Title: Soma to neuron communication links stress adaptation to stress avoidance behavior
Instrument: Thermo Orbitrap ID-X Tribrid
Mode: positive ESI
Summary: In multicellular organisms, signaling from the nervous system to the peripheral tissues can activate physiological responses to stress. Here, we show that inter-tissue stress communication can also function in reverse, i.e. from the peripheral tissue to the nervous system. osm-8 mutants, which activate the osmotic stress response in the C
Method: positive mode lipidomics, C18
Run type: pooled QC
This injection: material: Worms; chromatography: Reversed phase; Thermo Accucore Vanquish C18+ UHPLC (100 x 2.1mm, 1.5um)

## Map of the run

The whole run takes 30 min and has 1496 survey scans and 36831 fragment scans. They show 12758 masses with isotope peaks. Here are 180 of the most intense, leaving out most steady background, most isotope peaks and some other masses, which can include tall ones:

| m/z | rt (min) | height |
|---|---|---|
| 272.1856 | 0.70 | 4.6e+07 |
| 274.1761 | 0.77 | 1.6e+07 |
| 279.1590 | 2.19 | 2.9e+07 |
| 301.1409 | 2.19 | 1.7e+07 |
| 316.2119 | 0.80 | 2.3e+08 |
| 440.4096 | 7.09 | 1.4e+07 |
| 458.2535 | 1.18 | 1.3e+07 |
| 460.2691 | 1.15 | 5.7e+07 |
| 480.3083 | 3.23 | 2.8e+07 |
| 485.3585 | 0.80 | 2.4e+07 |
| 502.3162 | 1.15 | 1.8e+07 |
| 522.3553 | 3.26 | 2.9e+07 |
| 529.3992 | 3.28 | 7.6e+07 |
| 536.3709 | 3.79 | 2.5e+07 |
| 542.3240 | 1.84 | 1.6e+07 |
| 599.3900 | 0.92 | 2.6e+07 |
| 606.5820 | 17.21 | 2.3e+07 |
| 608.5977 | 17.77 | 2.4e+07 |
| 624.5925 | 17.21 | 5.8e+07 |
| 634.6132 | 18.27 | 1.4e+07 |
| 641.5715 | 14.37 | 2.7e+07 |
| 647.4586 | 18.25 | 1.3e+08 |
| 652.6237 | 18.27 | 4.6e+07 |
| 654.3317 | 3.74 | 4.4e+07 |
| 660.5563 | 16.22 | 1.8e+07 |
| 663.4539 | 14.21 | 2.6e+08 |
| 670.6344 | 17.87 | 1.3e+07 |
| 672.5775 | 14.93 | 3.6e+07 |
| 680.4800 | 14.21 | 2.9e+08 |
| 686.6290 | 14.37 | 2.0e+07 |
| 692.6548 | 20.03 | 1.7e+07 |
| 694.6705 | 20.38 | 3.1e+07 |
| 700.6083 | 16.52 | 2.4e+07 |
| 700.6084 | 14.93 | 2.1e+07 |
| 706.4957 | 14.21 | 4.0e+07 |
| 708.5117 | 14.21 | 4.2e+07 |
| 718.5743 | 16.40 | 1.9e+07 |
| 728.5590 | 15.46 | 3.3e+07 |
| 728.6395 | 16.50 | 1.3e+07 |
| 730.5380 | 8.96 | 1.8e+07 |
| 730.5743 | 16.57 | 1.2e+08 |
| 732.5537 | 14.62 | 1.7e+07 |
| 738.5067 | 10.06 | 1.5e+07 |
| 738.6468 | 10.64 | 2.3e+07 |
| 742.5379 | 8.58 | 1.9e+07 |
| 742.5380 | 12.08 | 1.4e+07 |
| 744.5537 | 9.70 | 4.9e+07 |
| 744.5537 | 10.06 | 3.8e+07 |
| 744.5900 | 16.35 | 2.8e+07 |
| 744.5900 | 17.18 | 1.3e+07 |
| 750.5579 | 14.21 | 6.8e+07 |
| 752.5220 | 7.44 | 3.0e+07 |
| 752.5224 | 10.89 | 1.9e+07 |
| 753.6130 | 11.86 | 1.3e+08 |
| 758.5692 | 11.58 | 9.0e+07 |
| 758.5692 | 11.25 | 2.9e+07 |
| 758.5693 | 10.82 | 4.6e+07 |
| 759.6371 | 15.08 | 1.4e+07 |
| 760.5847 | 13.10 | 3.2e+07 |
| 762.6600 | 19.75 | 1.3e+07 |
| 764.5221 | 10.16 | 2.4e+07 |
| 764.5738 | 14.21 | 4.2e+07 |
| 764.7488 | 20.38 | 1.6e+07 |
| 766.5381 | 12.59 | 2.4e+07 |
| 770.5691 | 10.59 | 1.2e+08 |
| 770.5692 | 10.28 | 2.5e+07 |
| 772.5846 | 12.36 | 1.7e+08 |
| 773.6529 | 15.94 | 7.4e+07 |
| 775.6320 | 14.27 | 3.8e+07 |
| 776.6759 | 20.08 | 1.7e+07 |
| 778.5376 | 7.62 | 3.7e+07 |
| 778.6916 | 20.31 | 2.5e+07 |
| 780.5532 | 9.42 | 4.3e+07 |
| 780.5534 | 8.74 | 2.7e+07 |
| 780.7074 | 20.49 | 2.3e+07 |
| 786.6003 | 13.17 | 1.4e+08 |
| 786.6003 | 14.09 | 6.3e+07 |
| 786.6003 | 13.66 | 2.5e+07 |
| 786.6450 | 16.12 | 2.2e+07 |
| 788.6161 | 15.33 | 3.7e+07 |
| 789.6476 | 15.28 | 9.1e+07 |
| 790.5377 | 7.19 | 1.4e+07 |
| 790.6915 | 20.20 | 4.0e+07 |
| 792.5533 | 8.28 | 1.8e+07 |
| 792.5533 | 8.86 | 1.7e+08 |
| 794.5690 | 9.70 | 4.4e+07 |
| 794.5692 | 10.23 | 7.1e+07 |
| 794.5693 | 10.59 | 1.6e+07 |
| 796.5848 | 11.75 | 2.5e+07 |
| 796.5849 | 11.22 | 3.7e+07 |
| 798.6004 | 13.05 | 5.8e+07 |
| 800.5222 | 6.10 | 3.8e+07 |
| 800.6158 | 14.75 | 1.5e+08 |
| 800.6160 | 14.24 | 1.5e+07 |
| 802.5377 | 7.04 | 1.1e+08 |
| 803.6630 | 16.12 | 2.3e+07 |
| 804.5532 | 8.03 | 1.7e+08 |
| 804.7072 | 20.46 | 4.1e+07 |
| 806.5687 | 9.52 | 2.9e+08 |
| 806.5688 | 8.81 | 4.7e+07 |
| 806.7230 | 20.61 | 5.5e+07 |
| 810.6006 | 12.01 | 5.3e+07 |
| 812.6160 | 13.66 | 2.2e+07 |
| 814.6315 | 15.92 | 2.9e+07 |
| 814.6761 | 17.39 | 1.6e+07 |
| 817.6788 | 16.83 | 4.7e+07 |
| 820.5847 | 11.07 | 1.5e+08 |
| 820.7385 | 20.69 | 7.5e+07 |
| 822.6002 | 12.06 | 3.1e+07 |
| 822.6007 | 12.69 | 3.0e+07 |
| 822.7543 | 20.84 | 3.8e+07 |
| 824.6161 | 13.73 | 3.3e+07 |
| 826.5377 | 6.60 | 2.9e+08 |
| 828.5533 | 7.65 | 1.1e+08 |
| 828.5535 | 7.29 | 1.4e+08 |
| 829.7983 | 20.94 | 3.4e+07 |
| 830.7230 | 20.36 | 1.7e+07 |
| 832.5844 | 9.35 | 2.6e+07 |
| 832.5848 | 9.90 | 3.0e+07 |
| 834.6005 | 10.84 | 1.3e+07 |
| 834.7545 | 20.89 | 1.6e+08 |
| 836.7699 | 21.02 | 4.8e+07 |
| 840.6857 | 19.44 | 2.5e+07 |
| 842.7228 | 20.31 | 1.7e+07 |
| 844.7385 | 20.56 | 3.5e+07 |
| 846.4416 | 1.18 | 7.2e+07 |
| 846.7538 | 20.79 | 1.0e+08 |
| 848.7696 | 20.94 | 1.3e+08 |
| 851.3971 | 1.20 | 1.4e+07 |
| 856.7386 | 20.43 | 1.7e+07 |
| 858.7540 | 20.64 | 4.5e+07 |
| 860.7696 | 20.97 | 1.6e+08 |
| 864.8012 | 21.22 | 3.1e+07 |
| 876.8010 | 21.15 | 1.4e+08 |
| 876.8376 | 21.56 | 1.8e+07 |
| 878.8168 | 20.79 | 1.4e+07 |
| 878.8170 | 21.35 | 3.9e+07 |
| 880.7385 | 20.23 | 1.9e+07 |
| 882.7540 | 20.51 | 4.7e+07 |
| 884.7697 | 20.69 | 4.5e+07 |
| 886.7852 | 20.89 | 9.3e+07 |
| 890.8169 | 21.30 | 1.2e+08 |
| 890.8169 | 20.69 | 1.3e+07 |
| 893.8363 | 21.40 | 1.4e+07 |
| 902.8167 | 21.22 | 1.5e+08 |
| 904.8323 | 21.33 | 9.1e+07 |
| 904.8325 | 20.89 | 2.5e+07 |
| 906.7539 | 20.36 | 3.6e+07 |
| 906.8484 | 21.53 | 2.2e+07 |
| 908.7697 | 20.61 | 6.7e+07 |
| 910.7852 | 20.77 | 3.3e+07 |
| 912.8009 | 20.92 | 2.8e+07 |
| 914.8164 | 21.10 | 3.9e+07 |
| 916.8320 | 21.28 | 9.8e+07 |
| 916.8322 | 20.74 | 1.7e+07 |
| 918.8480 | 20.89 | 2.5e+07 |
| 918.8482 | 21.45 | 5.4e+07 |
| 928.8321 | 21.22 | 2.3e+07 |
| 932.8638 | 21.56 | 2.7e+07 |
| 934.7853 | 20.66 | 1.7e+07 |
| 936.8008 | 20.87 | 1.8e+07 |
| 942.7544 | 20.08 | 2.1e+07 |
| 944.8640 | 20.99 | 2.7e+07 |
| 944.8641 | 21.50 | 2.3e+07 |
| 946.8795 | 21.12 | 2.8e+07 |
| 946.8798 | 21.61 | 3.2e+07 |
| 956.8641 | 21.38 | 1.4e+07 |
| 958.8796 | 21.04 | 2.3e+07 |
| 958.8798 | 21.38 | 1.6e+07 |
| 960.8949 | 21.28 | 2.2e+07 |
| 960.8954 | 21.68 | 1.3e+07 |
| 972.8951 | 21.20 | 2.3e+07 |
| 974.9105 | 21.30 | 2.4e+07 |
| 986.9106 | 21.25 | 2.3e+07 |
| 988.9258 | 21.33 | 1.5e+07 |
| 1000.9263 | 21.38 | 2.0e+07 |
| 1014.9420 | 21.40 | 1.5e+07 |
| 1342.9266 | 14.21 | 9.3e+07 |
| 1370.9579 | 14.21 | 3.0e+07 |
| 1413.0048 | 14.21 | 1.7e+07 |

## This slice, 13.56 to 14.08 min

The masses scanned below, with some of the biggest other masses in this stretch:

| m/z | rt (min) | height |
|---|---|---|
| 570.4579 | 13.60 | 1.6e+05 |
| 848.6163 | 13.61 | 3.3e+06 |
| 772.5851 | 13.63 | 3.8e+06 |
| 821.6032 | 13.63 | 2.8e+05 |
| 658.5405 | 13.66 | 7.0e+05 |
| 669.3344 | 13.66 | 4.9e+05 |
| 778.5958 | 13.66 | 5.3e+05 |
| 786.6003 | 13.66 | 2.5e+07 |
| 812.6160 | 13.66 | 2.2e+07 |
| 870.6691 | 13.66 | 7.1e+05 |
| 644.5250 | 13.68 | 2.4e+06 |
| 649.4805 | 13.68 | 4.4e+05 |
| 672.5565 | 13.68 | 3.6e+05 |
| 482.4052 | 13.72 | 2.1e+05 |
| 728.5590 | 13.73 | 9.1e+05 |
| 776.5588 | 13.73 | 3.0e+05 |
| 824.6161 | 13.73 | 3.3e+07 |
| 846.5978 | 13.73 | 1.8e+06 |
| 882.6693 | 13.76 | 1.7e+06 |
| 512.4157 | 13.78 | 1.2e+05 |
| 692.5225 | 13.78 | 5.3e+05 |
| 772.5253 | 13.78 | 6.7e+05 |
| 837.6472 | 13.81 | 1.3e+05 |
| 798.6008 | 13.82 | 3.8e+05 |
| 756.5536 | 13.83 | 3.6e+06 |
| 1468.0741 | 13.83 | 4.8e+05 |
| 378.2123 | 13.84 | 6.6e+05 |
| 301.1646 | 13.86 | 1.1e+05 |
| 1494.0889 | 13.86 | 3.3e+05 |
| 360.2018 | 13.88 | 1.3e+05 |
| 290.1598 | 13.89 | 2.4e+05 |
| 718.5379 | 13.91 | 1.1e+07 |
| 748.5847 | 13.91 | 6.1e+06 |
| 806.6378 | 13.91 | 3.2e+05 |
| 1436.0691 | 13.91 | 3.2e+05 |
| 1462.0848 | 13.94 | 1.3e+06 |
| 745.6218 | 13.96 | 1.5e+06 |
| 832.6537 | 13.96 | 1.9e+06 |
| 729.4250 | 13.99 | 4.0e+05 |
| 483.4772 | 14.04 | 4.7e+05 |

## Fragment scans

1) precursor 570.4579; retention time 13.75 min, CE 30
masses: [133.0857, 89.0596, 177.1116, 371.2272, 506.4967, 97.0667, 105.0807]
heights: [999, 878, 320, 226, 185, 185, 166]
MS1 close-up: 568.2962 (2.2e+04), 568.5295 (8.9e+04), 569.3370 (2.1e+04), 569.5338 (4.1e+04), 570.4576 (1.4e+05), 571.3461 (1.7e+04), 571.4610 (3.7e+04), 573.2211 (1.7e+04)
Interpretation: Ion C29H64NO9+, likely [M+NH4]+ of C29H60O9; structure open. Class: Organooxygen compounds.
Structure candidates for C29H60O9 [M+NH4]+, most likely first:
  CCCCCCCCCCCC(C)OCCOCCOCCOCCOCCOCCOCCOCCO, p=0.26
  CCCCCCCCCCCCCOCCOCCOCCOCCOCCOCCOCCOCCO, p=0.14
  CCCCCCCCCCC(CC)OCCOCCOCCOCCOCCOCCOCCOCCO (in silico), p=0.04
  CCCCCCC(CCCCCC)OCCOCCOCCOCCOCCOCCOCCOCCO (in silico), p=0.03
  none of these, p=0.53
Peak formulas, by exact mass:
  371.2272: C16H35O9+
  177.1116: C8H17O4+
  133.0857: C6H13O3+
  89.0596: C4H9O2+

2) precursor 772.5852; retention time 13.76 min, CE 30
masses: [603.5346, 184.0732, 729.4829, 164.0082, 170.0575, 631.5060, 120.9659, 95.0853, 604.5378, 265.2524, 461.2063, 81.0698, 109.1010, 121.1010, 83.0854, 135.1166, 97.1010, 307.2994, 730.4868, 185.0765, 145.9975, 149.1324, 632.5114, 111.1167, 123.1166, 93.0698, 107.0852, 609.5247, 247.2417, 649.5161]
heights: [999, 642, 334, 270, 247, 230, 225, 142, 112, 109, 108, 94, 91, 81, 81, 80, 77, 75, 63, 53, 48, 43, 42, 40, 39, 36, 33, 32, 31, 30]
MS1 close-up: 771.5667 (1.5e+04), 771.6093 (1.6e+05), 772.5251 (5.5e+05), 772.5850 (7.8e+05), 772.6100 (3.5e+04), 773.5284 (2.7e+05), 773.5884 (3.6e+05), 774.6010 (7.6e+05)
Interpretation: Ion formula C43H83NO8P+; adduct and structure open. Class: Glycerophospholipids.
Peak formulas, by exact mass:
  631.5060: C36H72O6P+
  603.5346: C39H71O4+
  307.2994: C21H39O+
  265.2524: C18H33O+
  184.0732: C5H15NO4P+
  170.0575: C4H13NO4P+
  149.1324: C11H17+
  135.1166: C10H15+
  121.1010: C9H13+
  109.1010: C8H13+
  97.1010: C7H13+
  95.0853: C7H11+
  83.0854: C6H11+
  81.0698: C6H9+

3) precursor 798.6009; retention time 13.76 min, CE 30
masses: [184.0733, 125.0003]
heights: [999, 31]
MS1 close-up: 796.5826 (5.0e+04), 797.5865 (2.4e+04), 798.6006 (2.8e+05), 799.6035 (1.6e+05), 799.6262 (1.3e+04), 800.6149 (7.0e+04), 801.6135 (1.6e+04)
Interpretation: Ion formula C45H85NO8P+; adduct and structure open.
Peak formulas, by exact mass:
  184.0733: C5H15NO4P+

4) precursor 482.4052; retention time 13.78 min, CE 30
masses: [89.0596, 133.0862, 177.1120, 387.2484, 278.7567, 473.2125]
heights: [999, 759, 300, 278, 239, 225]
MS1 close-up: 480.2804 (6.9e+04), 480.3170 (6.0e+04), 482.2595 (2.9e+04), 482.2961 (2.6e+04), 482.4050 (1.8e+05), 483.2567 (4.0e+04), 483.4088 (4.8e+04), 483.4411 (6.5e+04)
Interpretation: Ion C25H56NO7+, likely [M+NH4]+ of C25H52O7; structure open.
Structure candidates for C25H52O7 [M+NH4]+, most likely first:
  CCCCCCCCCCCCCOCCOCCOCCOCCOCCOCCO, p=0.20
  none of these, p=0.80

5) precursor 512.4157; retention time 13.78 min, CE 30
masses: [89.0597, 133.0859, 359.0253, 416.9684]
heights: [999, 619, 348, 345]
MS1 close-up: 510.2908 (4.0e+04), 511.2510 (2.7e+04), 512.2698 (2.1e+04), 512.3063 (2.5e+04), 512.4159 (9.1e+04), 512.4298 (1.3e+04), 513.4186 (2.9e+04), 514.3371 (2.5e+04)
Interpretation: Ion C26H58NO8+, likely [M+NH4]+ of C26H54O8; structure open.
Structure candidates for C26H54O8 [M+NH4]+, most likely first:
  Dodecylheptaglycol, CCCCCCCCCCCCOCCOCCOCCOCCOCCOCCOCCO, p=0.26
  CCCCCCOCCOCCOCCOCCOCCOCCOCCOCCCCCC, p=0.11
  CCCCCCCOCCOCCOCCOCCOCCOCCOCCOCCCCC, p=0.09
  none of these, p=0.54
Peak formulas, by exact mass:
  133.0859: C6H13O3+
  89.0597: C4H9O2+

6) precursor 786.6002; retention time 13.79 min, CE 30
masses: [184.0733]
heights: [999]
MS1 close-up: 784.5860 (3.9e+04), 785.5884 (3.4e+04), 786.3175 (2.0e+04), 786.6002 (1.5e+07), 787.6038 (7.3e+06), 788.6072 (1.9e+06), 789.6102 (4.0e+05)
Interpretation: Ion formula C44H85NO8P+; adduct and structure open. Class: Glycerophospholipids.
Peak formulas, by exact mass:
  184.0733: C5H15NO4P+

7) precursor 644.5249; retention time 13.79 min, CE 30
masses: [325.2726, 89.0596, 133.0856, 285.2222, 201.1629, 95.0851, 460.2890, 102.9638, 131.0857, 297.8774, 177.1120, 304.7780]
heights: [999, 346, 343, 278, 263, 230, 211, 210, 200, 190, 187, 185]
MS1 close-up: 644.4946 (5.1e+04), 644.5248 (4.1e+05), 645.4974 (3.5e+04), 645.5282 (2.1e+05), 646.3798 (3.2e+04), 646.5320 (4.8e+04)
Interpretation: Ion C40H70NO5+, likely [M+NH4]+ of C40H66O5; structure open. Class: Glycerolipids.
Peak formulas, by exact mass:
  325.2726: C20H37O3+
  201.1629: C15H21+
  131.0857: C10H11+
  95.0851: C7H11+

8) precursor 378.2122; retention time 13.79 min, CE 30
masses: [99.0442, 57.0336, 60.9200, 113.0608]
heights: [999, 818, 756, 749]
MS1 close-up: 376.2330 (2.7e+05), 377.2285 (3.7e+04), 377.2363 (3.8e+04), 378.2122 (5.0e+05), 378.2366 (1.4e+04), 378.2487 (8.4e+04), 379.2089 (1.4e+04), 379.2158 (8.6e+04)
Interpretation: Ion C17H32NO8+, likely [M+NH4]+ of C17H28O8; structure open. A better scan would help confirm this.
Structure candidates for C17H28O8 [M+NH4]+, most likely first:
  C(OCC(COCC1CO1)(COCC1CO1)COCC1CO1)C1CO1, p=0.34
  CCC(=O)OCC(COC(=O)CC)(COC(=O)CC)COC(=O)CC, p=0.05
  none of these, p=0.61
Peak formulas, by exact mass:
  99.0442: C5H7O2+
  57.0336: C3H5O+

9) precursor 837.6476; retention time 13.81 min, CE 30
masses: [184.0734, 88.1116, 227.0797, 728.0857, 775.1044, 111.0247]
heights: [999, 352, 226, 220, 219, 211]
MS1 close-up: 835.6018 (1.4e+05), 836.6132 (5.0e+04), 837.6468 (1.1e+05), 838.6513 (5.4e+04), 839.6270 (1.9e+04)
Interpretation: Tentatively the lipid PC O-40:6 (C48H86NO7P, [M+NH4]+).
Peak formulas, by exact mass:
  227.0797: C6H16N2O5P+
  184.0734: C5H15NO4P+
  88.1116: C5H14N+

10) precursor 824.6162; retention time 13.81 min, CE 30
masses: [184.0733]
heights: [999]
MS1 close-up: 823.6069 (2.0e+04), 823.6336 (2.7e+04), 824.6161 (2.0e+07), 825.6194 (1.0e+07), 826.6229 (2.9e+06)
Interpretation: Ion C47H87NO8P+, likely [M+H]+ of C47H86NO8P; structure open.
Peak formulas, by exact mass:
  184.0733: C5H15NO4P+

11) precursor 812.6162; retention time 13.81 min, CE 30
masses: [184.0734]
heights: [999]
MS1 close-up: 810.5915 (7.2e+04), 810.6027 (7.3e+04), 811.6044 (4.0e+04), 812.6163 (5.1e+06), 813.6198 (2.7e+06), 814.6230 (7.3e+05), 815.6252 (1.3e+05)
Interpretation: [M+H]+ of PC 38:3, C46H86NO8P.
Peak formulas, by exact mass:
  184.0734: C5H15NO4P+

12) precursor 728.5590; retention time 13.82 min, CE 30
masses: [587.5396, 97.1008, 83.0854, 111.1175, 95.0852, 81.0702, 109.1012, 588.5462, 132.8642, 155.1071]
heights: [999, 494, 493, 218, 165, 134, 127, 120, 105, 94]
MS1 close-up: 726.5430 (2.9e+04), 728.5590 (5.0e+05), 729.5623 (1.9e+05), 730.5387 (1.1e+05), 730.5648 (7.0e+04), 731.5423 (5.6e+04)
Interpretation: Ion C41H79NO7P+, likely [M+H]+ of C41H78NO7P; structure open. Class: Glycerophospholipids.
Peak formulas, by exact mass:
  588.5462: C35H75NO3P+
  587.5396: C39H71O3+
  155.1071: C9H15O2+
  111.1175: C8H15+
  109.1012: C8H13+
  97.1008: C7H13+
  95.0852: C7H11+
  83.0854: C6H11+
  81.0702: C6H9+

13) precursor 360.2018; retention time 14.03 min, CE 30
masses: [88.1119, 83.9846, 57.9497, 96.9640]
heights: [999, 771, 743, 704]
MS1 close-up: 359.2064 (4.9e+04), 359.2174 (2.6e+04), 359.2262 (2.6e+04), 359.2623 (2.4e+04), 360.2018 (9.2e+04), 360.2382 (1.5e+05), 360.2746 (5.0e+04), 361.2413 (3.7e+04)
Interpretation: Ion formula probably C17H30NO7+. Another ion of the same compound would help confirm this. The spectrum may be mixed.
Peak formulas, by exact mass:
  88.1119: C5H14N+
  83.9846: C3O3+•

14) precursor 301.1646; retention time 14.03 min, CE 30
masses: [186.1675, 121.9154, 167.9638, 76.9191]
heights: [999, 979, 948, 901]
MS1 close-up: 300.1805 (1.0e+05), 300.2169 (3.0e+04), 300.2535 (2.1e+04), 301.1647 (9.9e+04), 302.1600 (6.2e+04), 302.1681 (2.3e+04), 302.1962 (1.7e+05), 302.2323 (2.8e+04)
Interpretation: Ion formula probably C15H25O6+. Another ion of the same compound would help confirm this. Much of the strong signal is not assigned to this ion.

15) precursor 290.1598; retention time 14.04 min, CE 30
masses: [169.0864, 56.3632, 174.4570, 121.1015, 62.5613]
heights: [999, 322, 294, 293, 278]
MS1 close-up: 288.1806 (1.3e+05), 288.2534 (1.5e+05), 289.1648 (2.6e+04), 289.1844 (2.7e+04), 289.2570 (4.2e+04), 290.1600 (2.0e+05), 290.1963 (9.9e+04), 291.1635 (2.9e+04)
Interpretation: Ion formula probably C13H24NO6+. A better scan would help confirm this.
Peak formulas, by exact mass:
  169.0864: C9H13O3+
  121.1015: C9H13+

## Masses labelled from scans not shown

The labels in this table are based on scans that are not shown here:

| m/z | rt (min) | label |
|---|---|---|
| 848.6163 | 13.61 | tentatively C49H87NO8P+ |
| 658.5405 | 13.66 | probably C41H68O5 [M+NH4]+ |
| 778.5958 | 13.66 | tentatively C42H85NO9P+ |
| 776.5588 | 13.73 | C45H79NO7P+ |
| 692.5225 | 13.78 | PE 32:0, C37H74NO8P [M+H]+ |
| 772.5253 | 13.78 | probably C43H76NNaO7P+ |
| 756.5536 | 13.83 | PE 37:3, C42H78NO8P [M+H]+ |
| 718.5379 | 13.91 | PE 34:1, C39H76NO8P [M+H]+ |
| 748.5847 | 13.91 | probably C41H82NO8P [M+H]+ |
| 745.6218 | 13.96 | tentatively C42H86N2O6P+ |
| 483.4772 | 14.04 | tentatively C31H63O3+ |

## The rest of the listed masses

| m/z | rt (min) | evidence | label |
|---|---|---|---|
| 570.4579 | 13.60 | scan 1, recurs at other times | probably C29H60O9 [M+NH4]+ (perhaps background, or a peak's tail) |
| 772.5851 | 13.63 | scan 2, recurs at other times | C43H83NO8P+ (perhaps background, or a peak's tail) |
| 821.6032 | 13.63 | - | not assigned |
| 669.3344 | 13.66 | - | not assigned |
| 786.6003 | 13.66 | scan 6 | C44H85NO8P+ |
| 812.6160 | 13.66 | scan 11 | PC 38:3, C46H86NO8P [M+H]+ |
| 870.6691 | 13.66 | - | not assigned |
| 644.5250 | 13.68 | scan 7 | probably C40H66O5 [M+NH4]+ |
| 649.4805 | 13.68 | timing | probably [M+Na]+ of the molecule that gives 644.5250 (C40H66O5) |
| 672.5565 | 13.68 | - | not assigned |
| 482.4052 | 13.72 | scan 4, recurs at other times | probably C25H52O7 [M+NH4]+ (perhaps background, or a peak's tail) |
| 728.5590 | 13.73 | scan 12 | probably C41H78NO7P [M+H]+ |
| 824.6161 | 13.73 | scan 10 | probably C47H86NO8P [M+H]+ |
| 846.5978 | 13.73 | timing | probably [M+Na]+ of the molecule that gives 824.6161 (C47H86NO8P) |
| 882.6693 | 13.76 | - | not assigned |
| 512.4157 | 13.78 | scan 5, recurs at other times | probably C26H54O8 [M+NH4]+ (perhaps background, or a peak's tail) |
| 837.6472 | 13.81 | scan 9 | tentatively PC O-40:6, C48H86NO7P [M+NH4]+ |
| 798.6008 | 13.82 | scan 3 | C45H85NO8P+ |
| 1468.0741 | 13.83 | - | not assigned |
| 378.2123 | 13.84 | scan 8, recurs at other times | probably C17H28O8 [M+NH4]+ (perhaps background, or a peak's tail) |
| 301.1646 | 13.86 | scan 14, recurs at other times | tentatively C15H25O6+ (the spectrum may be mixed) (perhaps background, or a peak's tail) |
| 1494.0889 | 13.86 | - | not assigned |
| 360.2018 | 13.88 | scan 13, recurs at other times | tentatively C17H30NO7+ (the spectrum may be mixed) (perhaps background, or a peak's tail) |
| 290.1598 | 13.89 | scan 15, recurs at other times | tentatively C13H24NO6+ (perhaps background, or a peak's tail) |
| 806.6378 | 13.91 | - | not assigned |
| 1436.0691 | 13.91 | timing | probably [2M+H]+ of the molecule that gives 718.5379 (PE 34:1) |
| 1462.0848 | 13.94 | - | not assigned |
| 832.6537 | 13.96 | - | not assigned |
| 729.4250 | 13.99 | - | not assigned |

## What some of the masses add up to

- At 13.68 min, 2 masses probably come from one molecule, C40H66O5: 644.5250 [M+NH4]+ and 649.4805 [M+Na]+.
- At 13.73 min, 2 masses probably come from one molecule, C47H86NO8P: 824.6161 [M+H]+ and 846.5978 [M+Na]+.
- At 13.91 min, 2 masses probably come from one molecule, PE 34:1 (C39H76NO8P): 718.5379 [M+H]+ and 1436.0691 [2M+H]+.